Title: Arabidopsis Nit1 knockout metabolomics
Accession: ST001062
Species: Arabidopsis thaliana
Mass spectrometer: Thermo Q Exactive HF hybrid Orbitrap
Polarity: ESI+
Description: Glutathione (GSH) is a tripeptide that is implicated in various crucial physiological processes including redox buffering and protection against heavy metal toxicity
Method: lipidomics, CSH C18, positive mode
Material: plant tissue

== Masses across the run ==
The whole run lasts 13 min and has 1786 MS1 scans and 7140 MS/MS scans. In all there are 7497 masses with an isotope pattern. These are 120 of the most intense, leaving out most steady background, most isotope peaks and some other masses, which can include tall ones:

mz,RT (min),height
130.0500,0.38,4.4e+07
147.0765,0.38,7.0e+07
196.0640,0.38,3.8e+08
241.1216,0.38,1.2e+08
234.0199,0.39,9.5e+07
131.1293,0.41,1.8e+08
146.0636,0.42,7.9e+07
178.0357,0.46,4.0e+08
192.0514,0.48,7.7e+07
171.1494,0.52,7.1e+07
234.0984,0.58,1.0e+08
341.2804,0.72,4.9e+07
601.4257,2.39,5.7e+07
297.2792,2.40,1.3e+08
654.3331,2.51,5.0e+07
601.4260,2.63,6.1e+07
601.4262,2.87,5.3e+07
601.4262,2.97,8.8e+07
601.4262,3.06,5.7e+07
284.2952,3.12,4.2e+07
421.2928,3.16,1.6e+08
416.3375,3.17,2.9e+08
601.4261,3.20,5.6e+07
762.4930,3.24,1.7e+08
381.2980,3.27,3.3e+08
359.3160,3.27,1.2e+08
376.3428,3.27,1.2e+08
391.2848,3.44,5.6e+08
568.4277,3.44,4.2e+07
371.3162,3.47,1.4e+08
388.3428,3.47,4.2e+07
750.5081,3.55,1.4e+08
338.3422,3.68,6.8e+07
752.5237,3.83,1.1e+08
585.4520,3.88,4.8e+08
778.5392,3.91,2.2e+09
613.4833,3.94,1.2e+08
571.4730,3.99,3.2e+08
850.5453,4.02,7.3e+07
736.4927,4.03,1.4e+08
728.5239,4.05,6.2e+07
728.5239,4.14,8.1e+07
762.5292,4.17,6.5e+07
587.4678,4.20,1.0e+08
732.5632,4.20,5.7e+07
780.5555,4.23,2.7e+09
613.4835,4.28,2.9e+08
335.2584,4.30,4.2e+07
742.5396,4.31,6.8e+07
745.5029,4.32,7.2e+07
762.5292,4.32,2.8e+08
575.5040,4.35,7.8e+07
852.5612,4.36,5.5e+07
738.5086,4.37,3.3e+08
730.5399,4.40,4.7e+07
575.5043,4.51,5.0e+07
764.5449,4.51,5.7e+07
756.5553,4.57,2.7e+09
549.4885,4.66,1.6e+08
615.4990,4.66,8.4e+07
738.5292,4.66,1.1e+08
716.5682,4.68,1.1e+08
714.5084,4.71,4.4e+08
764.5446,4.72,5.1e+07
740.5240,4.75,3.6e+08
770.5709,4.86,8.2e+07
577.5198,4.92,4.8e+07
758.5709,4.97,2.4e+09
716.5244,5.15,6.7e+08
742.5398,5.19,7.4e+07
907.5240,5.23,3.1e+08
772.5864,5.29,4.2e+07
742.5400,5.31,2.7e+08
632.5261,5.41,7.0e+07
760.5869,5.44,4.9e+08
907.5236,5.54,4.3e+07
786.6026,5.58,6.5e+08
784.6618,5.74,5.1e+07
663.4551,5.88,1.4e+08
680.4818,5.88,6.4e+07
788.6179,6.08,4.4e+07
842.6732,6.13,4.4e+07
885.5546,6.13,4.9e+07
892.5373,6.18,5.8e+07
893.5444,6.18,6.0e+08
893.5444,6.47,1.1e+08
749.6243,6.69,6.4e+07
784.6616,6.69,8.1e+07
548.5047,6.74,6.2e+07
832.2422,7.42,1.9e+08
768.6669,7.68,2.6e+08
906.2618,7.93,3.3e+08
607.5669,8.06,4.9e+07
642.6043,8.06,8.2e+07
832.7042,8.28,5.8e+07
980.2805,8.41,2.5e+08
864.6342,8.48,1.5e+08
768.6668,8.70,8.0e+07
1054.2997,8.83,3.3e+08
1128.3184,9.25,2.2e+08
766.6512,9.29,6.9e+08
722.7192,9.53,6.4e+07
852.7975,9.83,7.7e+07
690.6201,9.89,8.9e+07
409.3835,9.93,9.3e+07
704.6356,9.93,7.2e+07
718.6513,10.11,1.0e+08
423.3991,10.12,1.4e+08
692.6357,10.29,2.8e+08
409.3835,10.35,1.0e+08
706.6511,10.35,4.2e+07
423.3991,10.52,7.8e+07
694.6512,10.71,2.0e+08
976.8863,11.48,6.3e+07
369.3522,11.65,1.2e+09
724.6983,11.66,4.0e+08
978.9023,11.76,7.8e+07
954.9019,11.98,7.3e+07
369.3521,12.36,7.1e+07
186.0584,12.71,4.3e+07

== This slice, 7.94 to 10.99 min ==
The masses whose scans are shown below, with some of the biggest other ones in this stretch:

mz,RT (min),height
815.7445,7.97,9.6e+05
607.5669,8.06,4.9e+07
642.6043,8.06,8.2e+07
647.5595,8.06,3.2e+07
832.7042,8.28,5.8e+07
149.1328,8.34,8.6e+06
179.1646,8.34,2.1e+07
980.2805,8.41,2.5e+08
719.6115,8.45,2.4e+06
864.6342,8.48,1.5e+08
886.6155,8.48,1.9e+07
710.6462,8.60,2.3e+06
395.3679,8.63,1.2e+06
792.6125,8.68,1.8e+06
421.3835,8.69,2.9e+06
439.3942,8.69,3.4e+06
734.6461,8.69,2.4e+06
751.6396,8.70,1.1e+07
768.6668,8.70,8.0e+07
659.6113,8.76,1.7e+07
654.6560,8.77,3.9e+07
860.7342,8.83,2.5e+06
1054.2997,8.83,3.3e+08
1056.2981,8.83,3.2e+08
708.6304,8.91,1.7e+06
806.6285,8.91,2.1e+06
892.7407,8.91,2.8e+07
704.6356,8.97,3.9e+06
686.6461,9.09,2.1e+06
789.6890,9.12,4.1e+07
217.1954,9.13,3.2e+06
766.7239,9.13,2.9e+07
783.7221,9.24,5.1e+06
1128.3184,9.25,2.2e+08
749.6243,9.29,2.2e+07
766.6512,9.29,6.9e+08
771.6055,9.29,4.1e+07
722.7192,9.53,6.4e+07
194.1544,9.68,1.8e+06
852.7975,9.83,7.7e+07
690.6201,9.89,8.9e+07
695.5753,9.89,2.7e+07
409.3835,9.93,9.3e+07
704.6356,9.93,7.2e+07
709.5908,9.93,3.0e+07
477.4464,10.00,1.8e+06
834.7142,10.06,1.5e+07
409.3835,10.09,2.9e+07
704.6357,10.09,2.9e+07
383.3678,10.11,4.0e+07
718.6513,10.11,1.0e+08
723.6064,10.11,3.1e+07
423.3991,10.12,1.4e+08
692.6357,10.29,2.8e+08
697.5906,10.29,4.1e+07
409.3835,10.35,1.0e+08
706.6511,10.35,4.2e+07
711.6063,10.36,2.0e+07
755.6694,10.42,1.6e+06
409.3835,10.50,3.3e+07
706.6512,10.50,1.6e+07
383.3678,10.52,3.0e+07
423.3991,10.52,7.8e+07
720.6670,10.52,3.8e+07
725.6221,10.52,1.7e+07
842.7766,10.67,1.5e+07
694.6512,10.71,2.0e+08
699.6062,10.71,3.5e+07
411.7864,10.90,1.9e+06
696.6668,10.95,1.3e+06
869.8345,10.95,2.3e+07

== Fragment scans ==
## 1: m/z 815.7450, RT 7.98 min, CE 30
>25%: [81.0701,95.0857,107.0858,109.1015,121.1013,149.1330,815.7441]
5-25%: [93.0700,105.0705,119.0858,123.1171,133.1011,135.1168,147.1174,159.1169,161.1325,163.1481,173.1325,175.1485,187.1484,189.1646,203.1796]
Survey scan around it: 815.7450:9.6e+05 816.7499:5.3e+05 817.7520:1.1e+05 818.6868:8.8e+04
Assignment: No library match. No formula scored well. Low-mass fragments fit 173.1325 C13H17+, 163.1481 C12H19+, 161.1325 C12H17+, 159.1169 C12H15+, 149.1330 C11H17+, 147.1174 C11H15+, 135.1168 C10H15+, 133.1011 C10H13+, 123.1171 C9H15+, 119.0858 C9H11+, 109.1015 C8H13+, 107.0858 C8H11+, 95.0857 C7H11+, 93.0700 C7H9+, 81.0701 C6H9+.

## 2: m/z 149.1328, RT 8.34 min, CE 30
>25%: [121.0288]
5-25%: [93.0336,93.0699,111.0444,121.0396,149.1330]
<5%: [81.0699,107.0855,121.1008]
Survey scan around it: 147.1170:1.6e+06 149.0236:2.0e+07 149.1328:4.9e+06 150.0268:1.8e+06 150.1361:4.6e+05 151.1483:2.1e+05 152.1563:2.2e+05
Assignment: Composition C11H17+; not identified further. The spectrum may be mixed.

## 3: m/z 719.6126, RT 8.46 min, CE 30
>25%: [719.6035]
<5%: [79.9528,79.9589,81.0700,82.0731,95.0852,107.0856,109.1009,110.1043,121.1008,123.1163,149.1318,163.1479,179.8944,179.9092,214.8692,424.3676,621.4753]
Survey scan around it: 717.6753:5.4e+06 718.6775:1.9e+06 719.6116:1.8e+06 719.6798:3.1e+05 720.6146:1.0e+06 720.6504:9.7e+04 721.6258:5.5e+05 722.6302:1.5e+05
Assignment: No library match. No formula scored well. Low-mass fragments fit 163.1479 C12H19+, 109.1009 C8H13+, 107.0856 C8H11+, 95.0852 C7H11+, 81.0700 C6H9+.

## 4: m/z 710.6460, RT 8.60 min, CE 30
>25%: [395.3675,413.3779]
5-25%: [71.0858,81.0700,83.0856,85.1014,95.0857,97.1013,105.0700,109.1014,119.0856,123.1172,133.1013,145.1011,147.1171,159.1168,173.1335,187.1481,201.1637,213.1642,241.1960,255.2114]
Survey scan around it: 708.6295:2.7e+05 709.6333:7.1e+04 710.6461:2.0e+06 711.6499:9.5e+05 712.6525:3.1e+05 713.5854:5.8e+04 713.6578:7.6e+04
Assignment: C47H84NO3+; most likely C47H80O3 as [M+NH4]+. No structure assigned.
Peak formulas, by exact mass:
- 71.0858: C5H11+
- 81.0700: C6H9+
- 83.0856: C6H11+
- 85.1014: C6H13+
- 95.0857: C7H11+
- 97.1013: C7H13+
- 105.0700: C8H9+
- 109.1014: C8H13+
- 119.0856: C9H11+
- 123.1172: C9H15+
- 133.1013: C10H13+
- 145.1011: C11H13+
- 147.1171: C11H15+
- 159.1168: C12H15+
- 173.1335: C13H17+
- 187.1481: C14H19+
- 201.1637: C15H21+
- 213.1642: C16H21+
- 241.1960: C18H25+
- 255.2114: C19H27+
- 395.3675: C29H47+
- 413.3779: C29H49O+

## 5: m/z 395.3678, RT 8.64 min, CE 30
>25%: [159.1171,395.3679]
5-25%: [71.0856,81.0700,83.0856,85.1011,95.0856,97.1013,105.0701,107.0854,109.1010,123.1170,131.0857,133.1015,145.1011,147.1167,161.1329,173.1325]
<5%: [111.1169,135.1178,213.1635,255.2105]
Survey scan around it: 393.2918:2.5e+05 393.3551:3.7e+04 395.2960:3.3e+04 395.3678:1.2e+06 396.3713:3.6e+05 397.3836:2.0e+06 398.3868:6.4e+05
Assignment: Composition C29H47+; not identified further.
Peak formulas, by exact mass:
- 71.0856: C5H11+
- 81.0700: C6H9+
- 83.0856: C6H11+
- 85.1011: C6H13+
- 95.0856: C7H11+
- 97.1013: C7H13+
- 105.0701: C8H9+
- 107.0854: C8H11+
- 109.1010: C8H13+
- 111.1169: C8H15+
- 123.1170: C9H15+
- 131.0857: C10H11+
- 133.1015: C10H13+
- 135.1178: C10H15+
- 145.1011: C11H13+
- 147.1167: C11H15+
- 159.1171: C12H15+
- 161.1329: C12H17+
- 173.1325: C13H17+
- 213.1635: C16H21+ loss of C13H26
- 255.2105: C19H27+ loss of C10H20
- 395.3679: precursor

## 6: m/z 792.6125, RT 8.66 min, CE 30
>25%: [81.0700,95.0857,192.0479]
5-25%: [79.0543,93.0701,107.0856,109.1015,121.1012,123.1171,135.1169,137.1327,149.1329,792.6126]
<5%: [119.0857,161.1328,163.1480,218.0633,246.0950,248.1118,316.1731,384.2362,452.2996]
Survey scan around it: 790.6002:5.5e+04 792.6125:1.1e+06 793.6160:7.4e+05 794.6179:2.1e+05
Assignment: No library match. No formula scored well. Low-mass fragments fit 149.1329 C11H17+, 137.1327 C10H17+, 135.1169 C10H15+, 123.1171 C9H15+, 109.1015 C8H13+, 107.0856 C8H11+, 95.0857 C7H11+, 93.0701 C7H9+, 81.0700 C6H9+, 79.0543 C6H7+.

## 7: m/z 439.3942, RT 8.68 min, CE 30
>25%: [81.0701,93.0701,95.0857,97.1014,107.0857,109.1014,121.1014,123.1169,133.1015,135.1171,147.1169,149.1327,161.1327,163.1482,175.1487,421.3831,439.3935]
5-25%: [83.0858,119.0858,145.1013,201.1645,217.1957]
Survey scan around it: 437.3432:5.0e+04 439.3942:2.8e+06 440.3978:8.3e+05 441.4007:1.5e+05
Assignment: Ion formula probably C31H51O+.
Peak formulas, by exact mass:
- 81.0701: C6H9+
- 83.0858: C6H11+
- 93.0701: C7H9+
- 95.0857: C7H11+
- 97.1014: C7H13+
- 107.0857: C8H11+
- 109.1014: C8H13+
- 119.0858: C9H11+
- 123.1169: C9H15+
- 133.1015: C10H13+
- 135.1171: C10H15+
- 145.1013: C11H13+
- 147.1169: C11H15+
- 149.1327: C11H17+
- 161.1327: C12H17+
- 163.1482: C12H19+
- 175.1487: C13H19+
- 201.1645: C15H21+
- 217.1957: C16H25+
- 421.3831: C31H49+ loss of H2O
- 439.3935: precursor

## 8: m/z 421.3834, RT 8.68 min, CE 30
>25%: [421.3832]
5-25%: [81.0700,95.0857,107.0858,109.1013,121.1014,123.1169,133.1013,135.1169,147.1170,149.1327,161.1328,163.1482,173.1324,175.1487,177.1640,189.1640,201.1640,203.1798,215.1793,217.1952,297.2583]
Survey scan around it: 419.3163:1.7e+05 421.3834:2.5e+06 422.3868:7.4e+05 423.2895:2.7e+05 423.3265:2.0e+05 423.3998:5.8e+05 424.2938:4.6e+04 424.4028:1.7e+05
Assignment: Appears at about the same time as scan 7, whose fragments include this mass, so it may be a piece broken off in the ion source. Without that clue: Composition C31H49+; not identified further.
Peak formulas, by exact mass:
- 81.0700: C6H9+
- 95.0857: C7H11+
- 107.0858: C8H11+
- 109.1013: C8H13+
- 123.1169: C9H15+
- 133.1013: C10H13+
- 135.1169: C10H15+
- 147.1170: C11H15+
- 149.1327: C11H17+
- 161.1328: C12H17+
- 163.1482: C12H19+
- 173.1324: C13H17+
- 175.1487: C13H19+
- 177.1640: C13H21+
- 189.1640: C14H21+
- 201.1640: C15H21+
- 203.1798: C15H23+
- 215.1793: C16H23+
- 217.1952: C16H25+
- 297.2583: C22H33+ loss of C9H16
- 421.3832: precursor

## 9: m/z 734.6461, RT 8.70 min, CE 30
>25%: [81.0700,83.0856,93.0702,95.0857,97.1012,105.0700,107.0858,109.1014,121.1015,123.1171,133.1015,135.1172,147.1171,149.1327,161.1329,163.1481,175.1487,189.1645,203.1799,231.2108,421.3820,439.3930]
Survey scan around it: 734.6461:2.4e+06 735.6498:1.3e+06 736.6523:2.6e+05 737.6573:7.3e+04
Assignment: Composition C49H84NO3+; not identified further.
Peak formulas, by exact mass:
- 81.0700: C6H9+
- 83.0856: C6H11+
- 93.0702: C7H9+
- 95.0857: C7H11+
- 97.1012: C7H13+
- 105.0700: C8H9+
- 107.0858: C8H11+
- 109.1014: C8H13+
- 123.1171: C9H15+
- 133.1015: C10H13+
- 135.1172: C10H15+
- 147.1171: C11H15+
- 149.1327: C11H17+
- 161.1329: C12H17+
- 163.1481: C12H19+
- 175.1487: C13H19+
- 189.1645: C14H21+
- 203.1799: C15H23+
- 231.2108: C17H27+
- 439.3930: C31H51O+

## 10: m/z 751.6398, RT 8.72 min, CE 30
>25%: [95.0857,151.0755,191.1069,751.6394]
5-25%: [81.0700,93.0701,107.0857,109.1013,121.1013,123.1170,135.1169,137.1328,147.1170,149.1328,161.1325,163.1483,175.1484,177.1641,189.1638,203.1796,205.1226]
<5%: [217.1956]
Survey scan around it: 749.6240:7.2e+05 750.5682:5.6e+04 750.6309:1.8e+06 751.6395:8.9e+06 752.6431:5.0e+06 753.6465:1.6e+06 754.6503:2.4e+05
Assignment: Ion formula probably C53H83O2+. Class: Prenol lipids.
Peak formulas, by exact mass:
- 81.0700: C6H9+
- 93.0701: C7H9+
- 95.0857: C7H11+
- 107.0857: C8H11+
- 109.1013: C8H13+
- 123.1170: C9H15+
- 135.1169: C10H15+
- 137.1328: C10H17+
- 147.1170: C11H15+
- 149.1328: C11H17+
- 151.0755: C9H11O2+
- 161.1325: C12H17+
- 163.1483: C12H19+
- 175.1484: C13H19+
- 177.1641: C13H21+
- 189.1638: C14H21+
- 191.1069: C12H15O2+
- 203.1796: C15H23+
- 205.1226: C13H17O2+
- 217.1956: C16H25+
- 751.6394: precursor
Chance of each structure for C53H82O2 [M+H]+:
- plastochromanol 8, CC(C)=CCCC(C)=CCCC(C)=CCCC(C)=CCCC(C)=CCCC(C)=CCCC(C)=CCCC(C)=CCCC1(C)CCc2cc(O)c(C)c(C)c2O1: 0.08
- plastoquinol-9, CC(C)=CCCC(C)=CCCC(C)=CCCC(C)=CCCC(C)=CCCC(C)=CCCC(C)=CCCC(C)=CCCC(C)=CCc1cc(O)c(C)c(C)c1O: 0.08
- something else: 0.84

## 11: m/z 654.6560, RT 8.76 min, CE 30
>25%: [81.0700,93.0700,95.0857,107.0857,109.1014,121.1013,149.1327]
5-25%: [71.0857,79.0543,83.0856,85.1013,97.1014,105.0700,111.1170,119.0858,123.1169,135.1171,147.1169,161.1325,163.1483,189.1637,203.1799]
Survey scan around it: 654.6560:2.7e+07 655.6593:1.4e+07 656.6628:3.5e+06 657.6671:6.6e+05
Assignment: Ion formula probably C45H84NO+.
Peak formulas, by exact mass:
- 71.0857: C5H11+
- 79.0543: C6H7+
- 81.0700: C6H9+
- 83.0856: C6H11+
- 85.1013: C6H13+
- 93.0700: C7H9+
- 95.0857: C7H11+
- 97.1014: C7H13+
- 105.0700: C8H9+
- 107.0857: C8H11+
- 109.1014: C8H13+
- 111.1170: C8H15+
- 119.0858: C9H11+
- 123.1169: C9H15+
- 135.1171: C10H15+
- 147.1169: C11H15+
- 149.1327: C11H17+
- 161.1325: C12H17+
- 163.1483: C12H19+
- 189.1637: C14H21+
- 203.1799: C15H23+
Chance of each structure for C45H80O [M+NH4]+:
- CC(=CCO)CCC=C(C)CCC=C(C)CCC=C(C)CCC=C(C)CCC=C(C)CCCC(C)CCCC(C)CCCC(C)C: 0.14
- CCCCCCCCC=CCCCCCCCCCC(C)CCCC(C)C1CCC2C3CC=C4CC(O)CCC4(C)C3CCC12C: 0.12
- something else: 0.74

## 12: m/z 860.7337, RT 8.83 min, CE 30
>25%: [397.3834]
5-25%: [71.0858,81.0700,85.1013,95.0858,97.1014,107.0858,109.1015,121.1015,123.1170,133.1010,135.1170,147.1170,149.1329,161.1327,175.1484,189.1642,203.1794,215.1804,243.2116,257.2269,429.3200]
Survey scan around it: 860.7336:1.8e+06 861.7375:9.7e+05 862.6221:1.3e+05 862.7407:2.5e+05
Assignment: CCCCCCCCCCCCCCCCCC(=O)OCC1OC(OC2CCC3(C)C(=CCC4C3CCC3(C)C(C(C)CCC(CC)C(C)C)CCC43)C2)C(O)C(O)C1O or a close isomer (C53H94O7, [M+NH4]+).
Peak formulas, by exact mass:
- 71.0858: C5H11+
- 81.0700: C6H9+
- 85.1013: C6H13+
- 95.0858: C7H11+
- 97.1014: C7H13+
- 107.0858: C8H11+
- 109.1015: C8H13+
- 123.1170: C9H15+
- 133.1010: C10H13+
- 135.1170: C10H15+
- 147.1170: C11H15+
- 149.1329: C11H17+
- 161.1327: C12H17+
- 175.1484: C13H19+
- 189.1642: C14H21+
- 203.1794: C15H23+
- 215.1804: C16H23+
- 243.2116: C18H27+
- 257.2269: C19H29+
- 397.3834: C29H49+

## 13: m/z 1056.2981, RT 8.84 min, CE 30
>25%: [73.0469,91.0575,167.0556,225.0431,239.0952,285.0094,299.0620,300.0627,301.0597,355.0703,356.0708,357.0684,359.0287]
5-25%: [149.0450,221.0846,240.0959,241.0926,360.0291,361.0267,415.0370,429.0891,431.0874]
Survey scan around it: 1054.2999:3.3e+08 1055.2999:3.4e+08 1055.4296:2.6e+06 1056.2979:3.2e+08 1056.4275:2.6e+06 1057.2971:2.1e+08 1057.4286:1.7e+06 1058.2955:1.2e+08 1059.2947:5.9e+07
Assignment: Likely siloxane background ion.

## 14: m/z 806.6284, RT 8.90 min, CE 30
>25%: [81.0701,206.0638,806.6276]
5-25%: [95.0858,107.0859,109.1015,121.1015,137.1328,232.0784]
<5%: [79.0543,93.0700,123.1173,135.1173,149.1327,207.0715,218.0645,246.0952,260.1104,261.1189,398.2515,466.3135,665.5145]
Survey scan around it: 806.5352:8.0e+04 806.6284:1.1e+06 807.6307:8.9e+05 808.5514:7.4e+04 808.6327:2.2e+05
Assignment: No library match. No formula scored well. Low-mass fragments fit 149.1327 C11H17+, 137.1328 C10H17+, 135.1173 C10H15+, 123.1173 C9H15+, 109.1015 C8H13+, 107.0859 C8H11+, 95.0858 C7H11+, 93.0700 C7H9+, 81.0701 C6H9+, 79.0543 C6H7+.

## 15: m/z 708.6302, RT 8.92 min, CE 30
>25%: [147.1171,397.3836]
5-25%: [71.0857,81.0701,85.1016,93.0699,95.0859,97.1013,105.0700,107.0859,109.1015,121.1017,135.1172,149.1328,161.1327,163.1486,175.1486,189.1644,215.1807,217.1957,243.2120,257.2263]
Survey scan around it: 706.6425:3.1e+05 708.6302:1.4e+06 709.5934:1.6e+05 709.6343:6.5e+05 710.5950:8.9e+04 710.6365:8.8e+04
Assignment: C47H82NO3+; most likely C47H78O3 as [M+NH4]+. No structure assigned. Class: Steroids and steroid derivatives.
Peak formulas, by exact mass:
- 71.0857: C5H11+
- 81.0701: C6H9+
- 85.1016: C6H13+
- 93.0699: C7H9+
- 95.0859: C7H11+
- 97.1013: C7H13+
- 105.0700: C8H9+
- 107.0859: C8H11+
- 109.1015: C8H13+
- 135.1172: C10H15+
- 147.1171: C11H15+
- 149.1328: C11H17+
- 161.1327: C12H17+
- 163.1486: C12H19+
- 175.1486: C13H19+
- 189.1644: C14H21+
- 215.1807: C16H23+
- 217.1957: C16H25+
- 243.2120: C18H27+
- 257.2263: C19H29+
- 397.3836: C29H49+
Chance of each structure for C47H78O3 [M+NH4]+:
- CCC=CCC(O)C=CC=CCCCCCCCC(=O)OC1CCC2(C)C(=CCC3C2CCC2(C)C(C(C)CCC(CC)C(C)C)CCC32)C1 (in silico): 0.08
- CCC=CCC=CC=CC(O)CCCCCCCC(=O)OC1CCC2(C)C(=CCC3C2CCC2(C)C(C(C)CCC(CC)C(C)C)CCC32)C1 (in silico): 0.05
- something else: 0.87

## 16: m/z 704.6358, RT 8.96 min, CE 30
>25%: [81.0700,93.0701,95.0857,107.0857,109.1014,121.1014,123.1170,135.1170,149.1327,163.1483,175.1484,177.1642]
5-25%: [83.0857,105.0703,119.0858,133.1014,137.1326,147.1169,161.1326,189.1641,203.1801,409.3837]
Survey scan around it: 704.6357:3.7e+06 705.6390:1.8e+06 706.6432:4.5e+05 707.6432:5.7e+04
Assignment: C48H82NO2+; most likely C48H78O2 as [M+NH4]+. No structure assigned.
Peak formulas, by exact mass:
- 81.0700: C6H9+
- 83.0857: C6H11+
- 93.0701: C7H9+
- 95.0857: C7H11+
- 105.0703: C8H9+
- 107.0857: C8H11+
- 109.1014: C8H13+
- 119.0858: C9H11+
- 123.1170: C9H15+
- 133.1014: C10H13+
- 135.1170: C10H15+
- 137.1326: C10H17+
- 147.1169: C11H15+
- 149.1327: C11H17+
- 161.1326: C12H17+
- 163.1483: C12H19+
- 175.1484: C13H19+
- 177.1642: C13H21+
- 189.1641: C14H21+
- 203.1801: C15H23+
- 409.3837: C30H49+
Chance of each structure for C48H78O2 [M+NH4]+:
- CCC=CCC=CCC=CCCCCCCCC(=O)OC1CCC23CC24CCC2(C)C(C(C)CCC=C(C)C)CCC2(C)C4CCC3C1(C)C: 0.10
- C=C(C)C1CCC2(C)CCC3(C)C(CCC4C5(C)CCC(OC(=O)CCCCCCCC=CCC=CCC=CCC)C(C)(C)C5CCC43C)C12: 0.10
- CCC=CCC=CCC=CCCCCCCCC(=O)OC1CCC2(C)C3=C(CCC2C1(C)C)C1(C)CCC(C(C)CCC=C(C)C)C1(C)CC3: 0.08
- something else: 0.72

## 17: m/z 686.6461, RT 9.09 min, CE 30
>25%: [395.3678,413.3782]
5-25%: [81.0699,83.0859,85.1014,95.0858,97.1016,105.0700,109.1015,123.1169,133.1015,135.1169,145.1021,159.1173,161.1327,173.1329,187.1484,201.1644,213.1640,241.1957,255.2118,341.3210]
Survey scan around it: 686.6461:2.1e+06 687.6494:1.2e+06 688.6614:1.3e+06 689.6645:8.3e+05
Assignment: C45H84NO3+; most likely C45H80O3 as [M+NH4]+. No structure assigned. Class: Steroids and steroid derivatives.
Peak formulas, by exact mass:
- 81.0699: C6H9+
- 83.0859: C6H11+
- 85.1014: C6H13+
- 95.0858: C7H11+
- 97.1016: C7H13+
- 105.0700: C8H9+
- 109.1015: C8H13+
- 123.1169: C9H15+
- 133.1015: C10H13+
- 135.1169: C10H15+
- 145.1021: C11H13+
- 159.1173: C12H15+
- 161.1327: C12H17+
- 173.1329: C13H17+
- 187.1484: C14H19+
- 201.1644: C15H21+
- 213.1640: C16H21+
- 241.1957: C18H25+
- 255.2118: C19H27+
- 341.3210: C25H41+
- 413.3782: C29H49O+

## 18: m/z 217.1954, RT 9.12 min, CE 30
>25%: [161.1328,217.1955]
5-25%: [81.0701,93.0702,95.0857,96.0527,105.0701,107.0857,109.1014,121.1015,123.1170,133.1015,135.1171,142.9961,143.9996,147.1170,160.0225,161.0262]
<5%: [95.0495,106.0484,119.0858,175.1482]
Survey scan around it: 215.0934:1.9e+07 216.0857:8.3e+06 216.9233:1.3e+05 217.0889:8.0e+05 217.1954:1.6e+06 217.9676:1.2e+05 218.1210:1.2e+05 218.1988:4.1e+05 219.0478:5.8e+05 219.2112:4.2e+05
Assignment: Composition C16H25+; not identified further.
Peak formulas, by exact mass:
- 81.0701: C6H9+ loss of C10H16
- 93.0702: C7H9+ loss of C9H16
- 95.0857: C7H11+ loss of C9H14
- 105.0701: C8H9+ loss of C8H16
- 107.0857: C8H11+ loss of C8H14
- 109.1014: C8H13+ loss of C8H12
- 119.0858: C9H11+ loss of C7H14
- 123.1170: C9H15+ loss of C7H10
- 133.1015: C10H13+ loss of C6H12
- 135.1171: C10H15+ loss of C6H10
- 147.1170: C11H15+ loss of C5H10
- 161.1328: C12H17+ loss of C4H8
- 175.1482: C13H19+ loss of C3H6
- 217.1955: precursor

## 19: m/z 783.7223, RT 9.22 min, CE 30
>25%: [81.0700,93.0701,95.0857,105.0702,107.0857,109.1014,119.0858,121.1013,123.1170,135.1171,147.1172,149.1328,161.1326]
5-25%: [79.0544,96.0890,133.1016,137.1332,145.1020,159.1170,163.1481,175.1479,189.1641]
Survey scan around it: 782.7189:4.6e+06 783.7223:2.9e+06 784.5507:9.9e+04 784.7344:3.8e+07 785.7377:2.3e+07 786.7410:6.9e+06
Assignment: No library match. No formula scored well. Low-mass fragments fit 163.1481 C12H19+, 161.1326 C12H17+, 159.1170 C12H15+, 149.1328 C11H17+, 147.1172 C11H15+, 135.1171 C10H15+, 133.1016 C10H13+, 123.1170 C9H15+, 119.0858 C9H11+, 109.1014 C8H13+, 107.0857 C8H11+, 105.0702 C8H9+, 95.0857 C7H11+, 93.0701 C7H9+, 81.0700 C6H9+, 79.0544 C6H7+.

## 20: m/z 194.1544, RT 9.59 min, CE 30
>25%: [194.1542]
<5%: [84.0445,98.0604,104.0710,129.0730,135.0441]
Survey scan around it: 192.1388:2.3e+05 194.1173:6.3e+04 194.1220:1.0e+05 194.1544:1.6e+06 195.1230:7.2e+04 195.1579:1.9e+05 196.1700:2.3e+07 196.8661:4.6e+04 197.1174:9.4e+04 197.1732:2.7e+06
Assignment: Ion formula probably C12H20NO+. This spectrum alone may not be enough to confirm it.

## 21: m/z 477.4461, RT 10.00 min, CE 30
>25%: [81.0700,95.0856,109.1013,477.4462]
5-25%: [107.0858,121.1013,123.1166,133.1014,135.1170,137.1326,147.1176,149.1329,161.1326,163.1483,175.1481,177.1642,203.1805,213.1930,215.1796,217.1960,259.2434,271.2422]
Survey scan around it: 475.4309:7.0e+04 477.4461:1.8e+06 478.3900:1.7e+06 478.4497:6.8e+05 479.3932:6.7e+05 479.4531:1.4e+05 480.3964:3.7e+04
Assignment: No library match. Ranked ion formulas (unconfirmed): C35H57+, score 0.86. Under C35H57+: fragments: 271.2422 C20H31+, 217.1960 C16H25+, 215.1796 C16H23+, 203.1805 C15H23+, 177.1642 C13H21+, 175.1481 C13H19+, 163.1483 C12H19+, 161.1326 C12H17+, 149.1329 C11H17+, 147.1176 C11H15+, 137.1326 C10H17+, 135.1170 C10H15+, 133.1014 C10H13+, 123.1166 C9H15+, 109.1013 C8H13+, 107.0858 C8H11+, 95.0856 C7H11+, 81.0700 C6H9+.

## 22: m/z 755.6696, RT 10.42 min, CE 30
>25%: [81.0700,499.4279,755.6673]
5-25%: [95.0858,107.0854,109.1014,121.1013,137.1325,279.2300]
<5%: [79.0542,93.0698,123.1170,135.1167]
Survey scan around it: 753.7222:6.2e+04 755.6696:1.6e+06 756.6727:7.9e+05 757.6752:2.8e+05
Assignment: C51H88NaO2+; most likely C51H88O2 as [M+Na]+. No structure assigned. Another ion of the same compound would help confirm this.
Peak formulas, by exact mass:
- 81.0700: C6H9+
- 95.0858: C7H11+
- 107.0854: C8H11+
- 109.1014: C8H13+
- 135.1167: C10H15+
- 137.1325: C10H17+
- 279.2300: C16H32NaO2+
- 755.6673: precursor

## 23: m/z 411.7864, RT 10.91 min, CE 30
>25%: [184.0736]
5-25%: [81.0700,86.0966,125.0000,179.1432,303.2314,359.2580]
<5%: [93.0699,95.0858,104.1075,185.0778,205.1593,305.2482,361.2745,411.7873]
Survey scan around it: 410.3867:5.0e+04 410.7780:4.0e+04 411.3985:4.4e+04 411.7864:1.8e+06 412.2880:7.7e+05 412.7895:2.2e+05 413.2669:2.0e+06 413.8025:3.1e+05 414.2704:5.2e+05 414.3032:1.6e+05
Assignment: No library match. No formula scored well. Low-mass fragments fit 86.0966 C5H12N+, 81.0700 C6H9+.

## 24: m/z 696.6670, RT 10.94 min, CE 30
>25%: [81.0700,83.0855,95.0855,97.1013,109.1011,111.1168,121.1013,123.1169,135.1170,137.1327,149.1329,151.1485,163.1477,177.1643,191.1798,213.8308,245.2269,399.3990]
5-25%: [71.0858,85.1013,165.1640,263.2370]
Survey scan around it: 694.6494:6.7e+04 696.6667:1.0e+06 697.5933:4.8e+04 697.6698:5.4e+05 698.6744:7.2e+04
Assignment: C47H86NO2+; most likely C47H82O2 as [M+NH4]+. No structure assigned.
Peak formulas, by exact mass:
- 71.0858: C5H11+
- 81.0700: C6H9+
- 83.0855: C6H11+
- 85.1013: C6H13+
- 95.0855: C7H11+
- 97.1013: C7H13+
- 109.1011: C8H13+
- 111.1168: C8H15+
- 123.1169: C9H15+
- 135.1170: C10H15+
- 137.1327: C10H17+
- 149.1329: C11H17+
- 151.1485: C11H19+
- 163.1477: C12H19+
- 165.1640: C12H21+
- 177.1643: C13H21+
- 191.1798: C14H23+
- 245.2269: C18H29+
- 263.2370: C18H31O+
- 399.3990: C29H51+
Chance of each structure for C47H82O2 [M+NH4]+:
- CCCCCC=CCC=CCCCCCCCC(=O)OCCC(CCC(C)C1CCC2C3CCC4CCCCC4(C)C3CCC12C)C(C)C: 0.10
- CCCCCCCCCCCCCC=CC=CC(=O)OC1CCC2(C)C(CCC3C2CCC2(C)C(C(C)CCC(CC)C(C)C)CCC32)C1: 0.09
- something else: 0.81

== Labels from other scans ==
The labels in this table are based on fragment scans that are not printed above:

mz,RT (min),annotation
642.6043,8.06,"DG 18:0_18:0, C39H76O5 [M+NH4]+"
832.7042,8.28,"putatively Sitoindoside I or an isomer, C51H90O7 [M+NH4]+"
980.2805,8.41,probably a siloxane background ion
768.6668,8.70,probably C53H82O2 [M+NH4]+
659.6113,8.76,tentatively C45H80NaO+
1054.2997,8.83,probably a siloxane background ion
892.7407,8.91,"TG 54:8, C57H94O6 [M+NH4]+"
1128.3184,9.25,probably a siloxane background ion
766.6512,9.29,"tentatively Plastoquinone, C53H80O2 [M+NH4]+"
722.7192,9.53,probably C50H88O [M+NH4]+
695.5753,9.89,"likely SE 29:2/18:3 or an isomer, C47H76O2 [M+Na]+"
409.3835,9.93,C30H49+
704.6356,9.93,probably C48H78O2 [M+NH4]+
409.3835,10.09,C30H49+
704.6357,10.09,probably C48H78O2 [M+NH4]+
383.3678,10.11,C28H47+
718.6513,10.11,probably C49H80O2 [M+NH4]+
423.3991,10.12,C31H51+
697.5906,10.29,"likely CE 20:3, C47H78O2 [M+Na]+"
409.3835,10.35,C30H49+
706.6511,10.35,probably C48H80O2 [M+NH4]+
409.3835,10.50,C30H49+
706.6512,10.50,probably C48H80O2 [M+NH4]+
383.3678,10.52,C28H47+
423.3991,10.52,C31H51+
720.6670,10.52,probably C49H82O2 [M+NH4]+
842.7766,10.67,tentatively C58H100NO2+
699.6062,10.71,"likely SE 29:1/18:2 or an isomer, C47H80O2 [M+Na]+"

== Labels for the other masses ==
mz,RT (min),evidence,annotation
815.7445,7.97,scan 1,unlabelled
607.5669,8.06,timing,probably [M+H-H2O]+ of the molecule that gives 642.6043 (DG 18:0_18:0)
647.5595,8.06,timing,probably [M+Na]+ of the molecule that gives 642.6043 (DG 18:0_18:0)
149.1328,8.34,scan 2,probably C11H17+ (the spectrum may be mixed)
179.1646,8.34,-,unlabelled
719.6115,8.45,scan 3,unlabelled
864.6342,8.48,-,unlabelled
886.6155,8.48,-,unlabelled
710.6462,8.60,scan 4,probably C47H80O3 [M+NH4]+
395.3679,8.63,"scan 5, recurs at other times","C29H47+ (perhaps background, or a peak's tail)"
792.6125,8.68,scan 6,unlabelled
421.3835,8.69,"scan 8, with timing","C31H49+, probably an in-source fragment of the molecule that gives 439.3942 (tentatively C31H51O+)"
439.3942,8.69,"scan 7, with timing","C31H51O+, probably an in-source fragment of the molecule that gives 734.6461 (C49H84NO3+)"
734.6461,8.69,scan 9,C49H84NO3+
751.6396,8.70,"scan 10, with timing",probably [M+H]+ of the molecule that gives 768.6668 (C53H82O2)
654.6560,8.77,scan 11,tentatively C45H84NO+
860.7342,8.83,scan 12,"CCCCCCCCCCCCCCCCCC(=O)OCC1OC(OC2CCC3(C)C(=CCC4C3CCC3(C)C(C(C)CCC(CC)C(C)C)CCC43)C2)C(O)C(O)C1O or an isomer, C53H94O7 [M+NH4]+"
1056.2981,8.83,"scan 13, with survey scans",probably an isotope peak of 1054.2997
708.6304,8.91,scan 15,probably C47H78O3 [M+NH4]+
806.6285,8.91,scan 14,unlabelled
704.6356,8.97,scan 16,probably C48H78O2 [M+NH4]+
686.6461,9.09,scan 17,probably C45H80O3 [M+NH4]+
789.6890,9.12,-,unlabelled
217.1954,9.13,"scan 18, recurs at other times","C16H25+ (perhaps background, or a peak's tail)"
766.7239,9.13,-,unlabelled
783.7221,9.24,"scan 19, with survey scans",probably an isotope peak of 782.7186
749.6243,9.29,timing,probably [M+H]+ of the molecule that gives 766.6512 (tentatively Plastoquinone)
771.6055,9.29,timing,probably [M+Na]+ of the molecule that gives 766.6512 (tentatively Plastoquinone)
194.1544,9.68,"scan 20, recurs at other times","tentatively C12H20NO+ (perhaps background, or a peak's tail)"
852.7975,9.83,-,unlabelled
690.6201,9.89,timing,probably [M+NH4]+ of the molecule that gives 695.5753 (likely SE 29:2/18:3 or an isomer)
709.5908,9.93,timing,probably [M+Na]+ of the molecule that gives 704.6356 (C48H78O2)
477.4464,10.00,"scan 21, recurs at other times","unlabelled (perhaps background, or a peak's tail)"
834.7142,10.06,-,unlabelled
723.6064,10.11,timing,probably [M+Na]+ of the molecule that gives 718.6513 (C49H80O2)
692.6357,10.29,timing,probably [M+NH4]+ of the molecule that gives 697.5906 (likely CE 20:3)
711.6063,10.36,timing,probably [M+Na]+ of the molecule that gives 706.6511 (C48H80O2)
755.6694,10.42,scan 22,probably C51H88O2 [M+Na]+
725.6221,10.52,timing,probably [M+Na]+ of the molecule that gives 720.6670 (C49H82O2)
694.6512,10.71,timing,probably [M+NH4]+ of the molecule that gives 699.6062 (likely SE 29:1/18:2 or an isomer)
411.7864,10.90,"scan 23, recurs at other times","unlabelled (perhaps background, or a peak's tail)"
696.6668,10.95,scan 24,probably C47H82O2 [M+NH4]+
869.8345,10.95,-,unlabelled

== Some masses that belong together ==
- At 8.06 min, 3 masses probably come from one molecule, DG 18:0_18:0 (C39H76O5): 642.6043 [M+NH4]+, 647.5595 [M+Na]+ and 607.5669 [M+H-H2O]+.
- At 8.70 min, 2 masses probably come from one molecule, C53H82O2: 768.6668 [M+NH4]+ and 751.6396 [M+H]+.
- At 9.29 min, 3 masses probably come from one molecule, tentatively Plastoquinone (C53H80O2): 766.6512 [M+NH4]+, 749.6243 [M+H]+ and 771.6055 [M+Na]+.
- At 9.89 min, 2 masses probably come from one molecule, likely SE 29:2/18:3 or an isomer (C47H76O2): 695.5753 [M+Na]+ and 690.6201 [M+NH4]+.
- At 9.93 min, 2 masses probably come from one molecule, C48H78O2: 704.6356 [M+NH4]+ and 709.5908 [M+Na]+.
- At 10.11 min, 2 masses probably come from one molecule, C49H80O2: 718.6513 [M+NH4]+ and 723.6064 [M+Na]+.
- At 10.29 min, 2 masses probably come from one molecule, likely CE 20:3 (C47H78O2): 697.5906 [M+Na]+ and 692.6357 [M+NH4]+.
- At 10.35 min, 2 masses probably come from one molecule, C48H80O2: 706.6511 [M+NH4]+ and 711.6063 [M+Na]+.
- At 10.52 min, 2 masses probably come from one molecule, C49H82O2: 720.6670 [M+NH4]+ and 725.6221 [M+Na]+.
- At 10.71 min, 2 masses probably come from one molecule, likely SE 29:1/18:2 or an isomer (C47H80O2): 699.6062 [M+Na]+ and 694.6512 [M+NH4]+.